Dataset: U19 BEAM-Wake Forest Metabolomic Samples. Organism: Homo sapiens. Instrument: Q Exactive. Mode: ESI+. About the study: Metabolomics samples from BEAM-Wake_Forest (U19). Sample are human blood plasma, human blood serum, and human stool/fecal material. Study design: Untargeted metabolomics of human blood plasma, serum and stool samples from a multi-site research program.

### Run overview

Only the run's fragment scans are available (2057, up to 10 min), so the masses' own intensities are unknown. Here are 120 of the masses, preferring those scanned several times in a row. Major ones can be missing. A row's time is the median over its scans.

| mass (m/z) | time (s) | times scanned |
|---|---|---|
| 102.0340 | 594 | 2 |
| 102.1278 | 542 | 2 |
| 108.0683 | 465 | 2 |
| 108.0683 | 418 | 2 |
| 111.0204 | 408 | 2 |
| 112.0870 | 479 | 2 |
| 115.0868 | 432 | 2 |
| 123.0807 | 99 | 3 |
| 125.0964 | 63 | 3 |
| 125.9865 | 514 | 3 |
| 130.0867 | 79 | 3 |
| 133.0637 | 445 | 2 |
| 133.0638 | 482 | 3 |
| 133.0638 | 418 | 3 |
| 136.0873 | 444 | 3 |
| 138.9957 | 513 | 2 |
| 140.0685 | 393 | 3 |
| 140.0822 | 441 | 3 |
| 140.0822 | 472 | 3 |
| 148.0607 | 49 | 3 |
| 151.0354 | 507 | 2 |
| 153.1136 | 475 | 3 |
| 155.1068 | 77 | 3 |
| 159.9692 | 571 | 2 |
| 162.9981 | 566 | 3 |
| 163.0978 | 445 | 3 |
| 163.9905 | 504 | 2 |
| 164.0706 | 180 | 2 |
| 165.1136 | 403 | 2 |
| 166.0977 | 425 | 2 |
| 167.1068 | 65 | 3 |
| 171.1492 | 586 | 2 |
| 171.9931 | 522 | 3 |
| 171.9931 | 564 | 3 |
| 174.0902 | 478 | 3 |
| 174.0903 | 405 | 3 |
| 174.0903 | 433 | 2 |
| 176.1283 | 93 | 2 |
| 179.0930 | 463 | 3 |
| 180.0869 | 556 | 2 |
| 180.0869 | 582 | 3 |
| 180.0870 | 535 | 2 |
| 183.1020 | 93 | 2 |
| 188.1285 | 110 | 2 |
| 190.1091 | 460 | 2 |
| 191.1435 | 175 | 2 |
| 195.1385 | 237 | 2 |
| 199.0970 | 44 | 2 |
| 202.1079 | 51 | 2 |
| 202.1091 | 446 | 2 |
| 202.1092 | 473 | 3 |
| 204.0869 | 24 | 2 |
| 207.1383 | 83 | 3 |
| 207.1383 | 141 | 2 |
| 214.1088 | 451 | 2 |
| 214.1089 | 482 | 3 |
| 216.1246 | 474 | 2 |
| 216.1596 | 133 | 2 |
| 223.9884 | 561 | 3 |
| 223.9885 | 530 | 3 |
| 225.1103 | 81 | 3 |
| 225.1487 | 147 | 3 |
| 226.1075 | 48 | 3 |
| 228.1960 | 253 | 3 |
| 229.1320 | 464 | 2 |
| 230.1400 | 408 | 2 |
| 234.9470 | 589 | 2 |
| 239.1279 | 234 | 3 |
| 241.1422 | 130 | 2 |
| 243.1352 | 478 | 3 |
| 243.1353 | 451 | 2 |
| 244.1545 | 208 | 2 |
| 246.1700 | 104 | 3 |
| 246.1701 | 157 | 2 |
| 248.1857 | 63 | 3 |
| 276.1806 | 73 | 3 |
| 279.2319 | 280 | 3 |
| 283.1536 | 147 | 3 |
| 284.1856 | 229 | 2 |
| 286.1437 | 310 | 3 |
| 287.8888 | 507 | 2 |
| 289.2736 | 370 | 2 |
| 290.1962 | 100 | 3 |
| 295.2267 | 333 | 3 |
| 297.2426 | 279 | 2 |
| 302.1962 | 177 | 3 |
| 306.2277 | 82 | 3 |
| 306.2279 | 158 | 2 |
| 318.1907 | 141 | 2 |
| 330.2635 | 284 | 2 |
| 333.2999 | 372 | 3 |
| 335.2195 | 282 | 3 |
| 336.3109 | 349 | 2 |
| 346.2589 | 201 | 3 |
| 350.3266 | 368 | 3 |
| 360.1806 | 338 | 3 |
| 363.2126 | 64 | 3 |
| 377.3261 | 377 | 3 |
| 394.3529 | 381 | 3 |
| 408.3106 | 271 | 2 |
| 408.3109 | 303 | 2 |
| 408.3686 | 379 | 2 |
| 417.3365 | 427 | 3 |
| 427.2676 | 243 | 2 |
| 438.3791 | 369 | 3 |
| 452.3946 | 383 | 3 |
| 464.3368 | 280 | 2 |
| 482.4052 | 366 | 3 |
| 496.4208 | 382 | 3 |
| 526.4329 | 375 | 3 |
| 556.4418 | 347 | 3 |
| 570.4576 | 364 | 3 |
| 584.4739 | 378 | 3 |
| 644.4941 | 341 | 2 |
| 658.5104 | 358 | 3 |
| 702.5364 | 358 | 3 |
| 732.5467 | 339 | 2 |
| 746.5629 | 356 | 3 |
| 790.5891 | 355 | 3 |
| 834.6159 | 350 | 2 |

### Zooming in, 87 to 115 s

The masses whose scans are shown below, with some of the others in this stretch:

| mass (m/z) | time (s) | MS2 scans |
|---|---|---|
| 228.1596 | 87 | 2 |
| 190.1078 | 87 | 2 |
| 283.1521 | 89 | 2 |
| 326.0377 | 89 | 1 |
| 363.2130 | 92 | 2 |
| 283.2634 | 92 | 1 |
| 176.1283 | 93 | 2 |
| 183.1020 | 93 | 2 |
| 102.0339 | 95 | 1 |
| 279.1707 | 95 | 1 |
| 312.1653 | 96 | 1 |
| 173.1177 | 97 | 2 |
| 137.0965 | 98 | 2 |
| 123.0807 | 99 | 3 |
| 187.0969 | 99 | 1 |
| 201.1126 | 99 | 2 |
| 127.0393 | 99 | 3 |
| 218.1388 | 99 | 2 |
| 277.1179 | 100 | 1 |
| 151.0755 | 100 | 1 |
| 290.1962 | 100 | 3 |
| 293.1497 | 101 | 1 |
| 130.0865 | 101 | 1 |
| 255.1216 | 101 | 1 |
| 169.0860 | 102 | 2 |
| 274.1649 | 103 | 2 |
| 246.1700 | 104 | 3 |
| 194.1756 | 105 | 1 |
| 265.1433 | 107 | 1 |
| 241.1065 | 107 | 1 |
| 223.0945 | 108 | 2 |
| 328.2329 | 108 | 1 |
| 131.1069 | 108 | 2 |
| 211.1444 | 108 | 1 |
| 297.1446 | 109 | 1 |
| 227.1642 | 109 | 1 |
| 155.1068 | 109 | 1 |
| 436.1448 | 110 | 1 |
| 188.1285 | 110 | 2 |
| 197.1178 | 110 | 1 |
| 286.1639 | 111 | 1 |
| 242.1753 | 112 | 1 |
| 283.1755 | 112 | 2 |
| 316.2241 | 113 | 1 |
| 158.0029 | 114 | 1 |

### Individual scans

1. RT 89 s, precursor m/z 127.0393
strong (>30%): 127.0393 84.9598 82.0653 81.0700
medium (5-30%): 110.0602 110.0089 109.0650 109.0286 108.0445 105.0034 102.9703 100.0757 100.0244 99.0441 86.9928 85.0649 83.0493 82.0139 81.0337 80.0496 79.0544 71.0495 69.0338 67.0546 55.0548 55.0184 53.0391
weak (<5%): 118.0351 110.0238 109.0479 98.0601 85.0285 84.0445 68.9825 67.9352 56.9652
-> Best ion formula, uncertain: C6H7O3+. A better scan would help confirm this. Some main peaks are unassigned, so the spectrum may be mixed.

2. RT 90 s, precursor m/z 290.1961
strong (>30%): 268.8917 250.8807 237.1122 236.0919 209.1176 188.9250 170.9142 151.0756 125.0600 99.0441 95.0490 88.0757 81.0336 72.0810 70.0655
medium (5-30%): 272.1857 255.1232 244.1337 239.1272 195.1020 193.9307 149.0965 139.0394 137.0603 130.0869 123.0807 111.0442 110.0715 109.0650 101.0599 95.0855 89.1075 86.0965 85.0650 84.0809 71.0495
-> Best ion formula, uncertain: C14H28NO5+. A better scan would help confirm this. Estimated probability 0.79.

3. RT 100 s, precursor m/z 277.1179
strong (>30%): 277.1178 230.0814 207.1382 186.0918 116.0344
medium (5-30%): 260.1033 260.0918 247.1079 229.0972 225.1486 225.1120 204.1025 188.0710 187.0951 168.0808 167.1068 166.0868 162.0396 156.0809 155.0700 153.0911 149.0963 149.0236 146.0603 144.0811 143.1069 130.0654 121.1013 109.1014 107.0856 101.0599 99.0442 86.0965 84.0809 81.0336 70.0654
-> Likely calcium adduct ion: CaC8H21N4O4+. Estimated probability 0.57.

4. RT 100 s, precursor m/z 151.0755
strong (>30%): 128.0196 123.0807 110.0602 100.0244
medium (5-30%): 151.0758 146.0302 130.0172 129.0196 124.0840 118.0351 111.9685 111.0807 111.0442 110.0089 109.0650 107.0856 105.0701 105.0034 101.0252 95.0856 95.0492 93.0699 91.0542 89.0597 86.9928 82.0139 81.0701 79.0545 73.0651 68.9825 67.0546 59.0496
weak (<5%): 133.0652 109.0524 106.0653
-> Peaks explained: 123.0807 C8H11O+, 105.0701 C8H9+, 95.0492 C6H7O+. The ion is C9H11O2+. Some main peaks are unassigned, so the spectrum may be mixed.

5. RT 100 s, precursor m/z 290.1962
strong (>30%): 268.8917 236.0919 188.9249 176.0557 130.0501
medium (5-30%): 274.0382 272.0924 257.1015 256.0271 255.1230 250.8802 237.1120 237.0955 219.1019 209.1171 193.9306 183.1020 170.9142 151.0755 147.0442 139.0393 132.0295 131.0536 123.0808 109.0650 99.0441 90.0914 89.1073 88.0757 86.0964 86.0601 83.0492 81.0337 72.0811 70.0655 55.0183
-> Best ion formula, uncertain: C14H28NO5+. A better scan would help confirm this. Estimated probability 0.79.

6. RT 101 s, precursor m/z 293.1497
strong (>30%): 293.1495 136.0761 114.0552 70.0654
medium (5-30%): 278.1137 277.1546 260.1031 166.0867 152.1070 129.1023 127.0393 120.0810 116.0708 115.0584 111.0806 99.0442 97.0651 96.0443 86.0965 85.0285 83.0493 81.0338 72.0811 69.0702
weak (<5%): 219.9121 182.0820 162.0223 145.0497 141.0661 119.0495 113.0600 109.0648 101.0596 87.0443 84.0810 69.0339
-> Peaks explained: 136.0761 C8H10NO+, 114.0552 C5H8NO2+, 70.0654 C4H8N+. Best ion formula, uncertain: C15H21N2O4+. Estimated probability 0.78.

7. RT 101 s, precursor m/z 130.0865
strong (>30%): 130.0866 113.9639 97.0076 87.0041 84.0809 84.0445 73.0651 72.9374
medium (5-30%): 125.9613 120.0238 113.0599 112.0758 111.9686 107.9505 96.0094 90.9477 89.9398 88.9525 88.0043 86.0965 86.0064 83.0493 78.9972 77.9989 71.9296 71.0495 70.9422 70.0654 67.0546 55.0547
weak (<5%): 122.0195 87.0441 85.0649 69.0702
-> Fragments: 86.0965 C5H12N+, 84.0809 C5H10N+, 84.0445 C4H6NO+, 83.0493 C5H7O+, 73.0651 C4H9O+, 71.0495 C4H7O+. Ion C6H12NO2+, likely [M+H]+ of C6H11NO2; structure open. Some main peaks are unassigned, so the spectrum may be mixed.

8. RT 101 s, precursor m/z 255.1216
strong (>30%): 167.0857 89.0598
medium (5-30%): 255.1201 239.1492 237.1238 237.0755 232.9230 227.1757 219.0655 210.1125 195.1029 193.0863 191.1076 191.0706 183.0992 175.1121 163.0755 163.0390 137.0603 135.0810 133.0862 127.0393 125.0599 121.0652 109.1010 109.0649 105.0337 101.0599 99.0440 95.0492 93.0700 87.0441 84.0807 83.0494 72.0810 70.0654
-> Best ion formula, uncertain: C13H19O5+. This spectrum alone may not be enough to confirm it.

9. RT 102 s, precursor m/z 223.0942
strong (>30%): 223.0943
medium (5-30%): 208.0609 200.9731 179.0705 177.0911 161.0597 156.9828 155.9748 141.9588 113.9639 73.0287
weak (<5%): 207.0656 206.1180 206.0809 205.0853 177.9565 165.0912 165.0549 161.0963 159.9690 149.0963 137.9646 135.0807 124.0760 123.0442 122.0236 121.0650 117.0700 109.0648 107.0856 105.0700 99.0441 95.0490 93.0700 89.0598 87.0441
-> Assigned ions: 87.0441 C4H7O2+, 73.0287 C3H5O2+. Best ion formula, uncertain: C10H16NaO4+.

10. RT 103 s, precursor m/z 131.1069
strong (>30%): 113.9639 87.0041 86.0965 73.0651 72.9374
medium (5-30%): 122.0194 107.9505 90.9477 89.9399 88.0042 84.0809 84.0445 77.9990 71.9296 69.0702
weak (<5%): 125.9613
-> Low-mass fragments fit 86.0965 C5H12N+, 84.0809 C5H10N+, 73.0651 C4H9O+, 69.0702 C5H9+. Possible markers: 86.0965 (leucine or isoleucine immonium), 84.0809 (lysine or pipecolate immonium).

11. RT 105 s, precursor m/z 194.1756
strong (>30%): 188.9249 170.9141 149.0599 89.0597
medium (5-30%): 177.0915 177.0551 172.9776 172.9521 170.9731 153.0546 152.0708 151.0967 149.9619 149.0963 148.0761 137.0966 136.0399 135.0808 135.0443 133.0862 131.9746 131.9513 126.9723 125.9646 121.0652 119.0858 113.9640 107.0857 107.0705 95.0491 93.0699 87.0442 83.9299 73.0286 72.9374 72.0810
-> Low-mass fragments fit 107.0705 C4H11O3+.

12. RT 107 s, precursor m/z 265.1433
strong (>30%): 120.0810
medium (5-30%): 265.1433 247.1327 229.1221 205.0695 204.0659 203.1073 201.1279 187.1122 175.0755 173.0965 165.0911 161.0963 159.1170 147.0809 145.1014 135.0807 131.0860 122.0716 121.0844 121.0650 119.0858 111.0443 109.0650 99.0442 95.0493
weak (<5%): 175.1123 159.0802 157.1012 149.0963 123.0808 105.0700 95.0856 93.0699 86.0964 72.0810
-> Low-mass fragments fit 135.0807 C9H11O+, 122.0716 C6H8N3+, 120.0810 C8H10N+, 119.0858 C9H11+, 109.0650 C7H9O+. Possible markers: 120.0810 (phenylalanine immonium).

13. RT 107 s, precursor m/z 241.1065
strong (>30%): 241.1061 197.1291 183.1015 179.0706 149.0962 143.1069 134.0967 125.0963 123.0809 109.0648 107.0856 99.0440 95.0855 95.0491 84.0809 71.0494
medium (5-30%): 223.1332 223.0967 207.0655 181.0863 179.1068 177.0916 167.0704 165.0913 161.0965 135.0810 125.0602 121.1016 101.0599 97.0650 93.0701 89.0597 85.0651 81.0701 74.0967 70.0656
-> Losses from the precursor: H2O to 223.0967, CH2O2 + H2O to 177.0916, C5H8O4 to 109.0648, C6H10O4 to 95.0491. Low-mass fragments fit 134.0967 C9H12N+, 107.0856 C8H11+, 99.0440 C5H7O2+, 95.0491 C6H7O+, 84.0809 C5H10N+. Possible markers: 84.0809 (lysine or pipecolate immonium).

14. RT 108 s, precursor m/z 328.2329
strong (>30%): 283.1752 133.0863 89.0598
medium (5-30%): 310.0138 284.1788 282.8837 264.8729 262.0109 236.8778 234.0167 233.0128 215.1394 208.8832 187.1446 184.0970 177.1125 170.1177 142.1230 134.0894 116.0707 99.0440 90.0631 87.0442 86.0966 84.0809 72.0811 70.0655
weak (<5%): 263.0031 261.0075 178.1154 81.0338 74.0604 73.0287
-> Best ion formula, uncertain: C14H34NO7+. A better scan would help confirm this. Estimated probability 0.68.

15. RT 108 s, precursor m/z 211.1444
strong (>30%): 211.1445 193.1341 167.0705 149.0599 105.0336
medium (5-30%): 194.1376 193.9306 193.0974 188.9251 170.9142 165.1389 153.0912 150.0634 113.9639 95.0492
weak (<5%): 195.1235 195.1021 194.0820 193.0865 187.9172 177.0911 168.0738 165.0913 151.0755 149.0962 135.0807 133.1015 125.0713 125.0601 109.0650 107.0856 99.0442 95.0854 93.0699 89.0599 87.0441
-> Fragment formulas: 193.1341 C11H17N2O+, 153.0912 C9H13O2+, 105.0336 C7H5O+. The ion is C11H19N2O2+.

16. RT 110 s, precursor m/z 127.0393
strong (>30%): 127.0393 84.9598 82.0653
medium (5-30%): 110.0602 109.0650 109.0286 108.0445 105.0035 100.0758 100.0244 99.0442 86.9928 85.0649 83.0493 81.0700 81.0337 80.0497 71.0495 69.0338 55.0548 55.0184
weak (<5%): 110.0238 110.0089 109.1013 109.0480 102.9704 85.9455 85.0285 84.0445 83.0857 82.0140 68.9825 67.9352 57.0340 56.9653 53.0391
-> Best ion formula, uncertain: C6H7O3+. A better scan would help confirm this.

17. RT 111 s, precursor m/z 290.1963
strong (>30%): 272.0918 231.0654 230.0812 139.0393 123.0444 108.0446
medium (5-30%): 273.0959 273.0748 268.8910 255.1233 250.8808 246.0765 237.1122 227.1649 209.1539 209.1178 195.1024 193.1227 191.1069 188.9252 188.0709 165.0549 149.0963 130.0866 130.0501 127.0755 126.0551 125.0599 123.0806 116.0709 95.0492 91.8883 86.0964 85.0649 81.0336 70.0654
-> Best ion formula, uncertain: C14H28NO5+. A better scan would help confirm this. Estimated probability 0.83.

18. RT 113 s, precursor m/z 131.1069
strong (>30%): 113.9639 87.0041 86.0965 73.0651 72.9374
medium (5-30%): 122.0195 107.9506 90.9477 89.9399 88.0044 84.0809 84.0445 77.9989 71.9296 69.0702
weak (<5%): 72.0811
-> Low-mass fragments fit 86.0965 C5H12N+, 84.0809 C5H10N+, 73.0651 C4H9O+, 69.0702 C5H9+. Possible markers: 86.0965 (leucine or isoleucine immonium), 84.0809 (lysine or pipecolate immonium).

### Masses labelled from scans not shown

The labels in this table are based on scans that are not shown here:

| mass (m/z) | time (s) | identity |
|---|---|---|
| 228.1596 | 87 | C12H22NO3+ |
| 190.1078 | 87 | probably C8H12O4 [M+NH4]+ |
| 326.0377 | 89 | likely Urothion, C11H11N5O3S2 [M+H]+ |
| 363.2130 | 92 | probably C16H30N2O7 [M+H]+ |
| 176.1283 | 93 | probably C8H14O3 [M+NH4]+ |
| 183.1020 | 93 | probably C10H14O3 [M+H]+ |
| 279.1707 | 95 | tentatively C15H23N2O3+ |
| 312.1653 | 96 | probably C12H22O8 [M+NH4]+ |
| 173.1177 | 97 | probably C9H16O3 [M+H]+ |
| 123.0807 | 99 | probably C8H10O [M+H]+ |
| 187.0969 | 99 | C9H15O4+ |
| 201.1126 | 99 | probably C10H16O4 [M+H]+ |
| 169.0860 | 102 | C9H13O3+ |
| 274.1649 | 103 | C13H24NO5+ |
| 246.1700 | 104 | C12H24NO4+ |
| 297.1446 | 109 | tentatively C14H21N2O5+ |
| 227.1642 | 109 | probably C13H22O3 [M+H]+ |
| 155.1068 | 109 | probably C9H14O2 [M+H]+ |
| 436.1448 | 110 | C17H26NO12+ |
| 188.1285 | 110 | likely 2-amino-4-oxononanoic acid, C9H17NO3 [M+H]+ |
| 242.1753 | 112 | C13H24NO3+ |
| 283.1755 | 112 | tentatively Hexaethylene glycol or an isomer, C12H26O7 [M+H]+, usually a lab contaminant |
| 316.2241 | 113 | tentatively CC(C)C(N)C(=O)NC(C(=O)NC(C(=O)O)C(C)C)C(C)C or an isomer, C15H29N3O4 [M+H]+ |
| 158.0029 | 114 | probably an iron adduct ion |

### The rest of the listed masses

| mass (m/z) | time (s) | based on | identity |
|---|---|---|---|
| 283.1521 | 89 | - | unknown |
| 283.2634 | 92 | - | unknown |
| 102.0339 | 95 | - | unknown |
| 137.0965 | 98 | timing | probably [M+H-2H2O]+ of the molecule that gives 173.1177 (C9H16O3) |
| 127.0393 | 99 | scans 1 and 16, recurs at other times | tentatively C6H7O3+ (the spectrum may be mixed) (perhaps background, or a peak's tail) |
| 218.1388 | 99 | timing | probably [M+NH4]+ of the molecule that gives 201.1126 (C10H16O4) |
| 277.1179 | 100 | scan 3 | probably a calcium adduct ion |
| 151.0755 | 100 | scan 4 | probably C9H11O2+ (the spectrum may be mixed) |
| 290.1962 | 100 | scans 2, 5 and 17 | tentatively C14H28NO5+ |
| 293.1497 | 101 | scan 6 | tentatively C15H21N2O4+ |
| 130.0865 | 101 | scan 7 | probably C6H11NO2 [M+H]+ (the spectrum may be mixed) |
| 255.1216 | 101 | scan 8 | tentatively C13H19O5+ |
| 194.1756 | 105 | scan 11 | unknown |
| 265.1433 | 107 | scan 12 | unknown |
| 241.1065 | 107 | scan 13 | unknown |
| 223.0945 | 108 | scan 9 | tentatively C10H16NaO4+ |
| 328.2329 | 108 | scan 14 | tentatively C14H34NO7+ |
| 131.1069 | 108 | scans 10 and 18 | unknown |
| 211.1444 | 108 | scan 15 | probably C11H19N2O2+ |
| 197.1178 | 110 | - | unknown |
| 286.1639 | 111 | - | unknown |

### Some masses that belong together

- At 97 s, 2 masses probably come from one molecule, C9H16O3: 173.1177 [M+H]+ and 137.0965 [M+H-2H2O]+.
- At 99 s, 2 masses probably come from one molecule, C10H16O4: 201.1126 [M+H]+ and 218.1388 [M+NH4]+.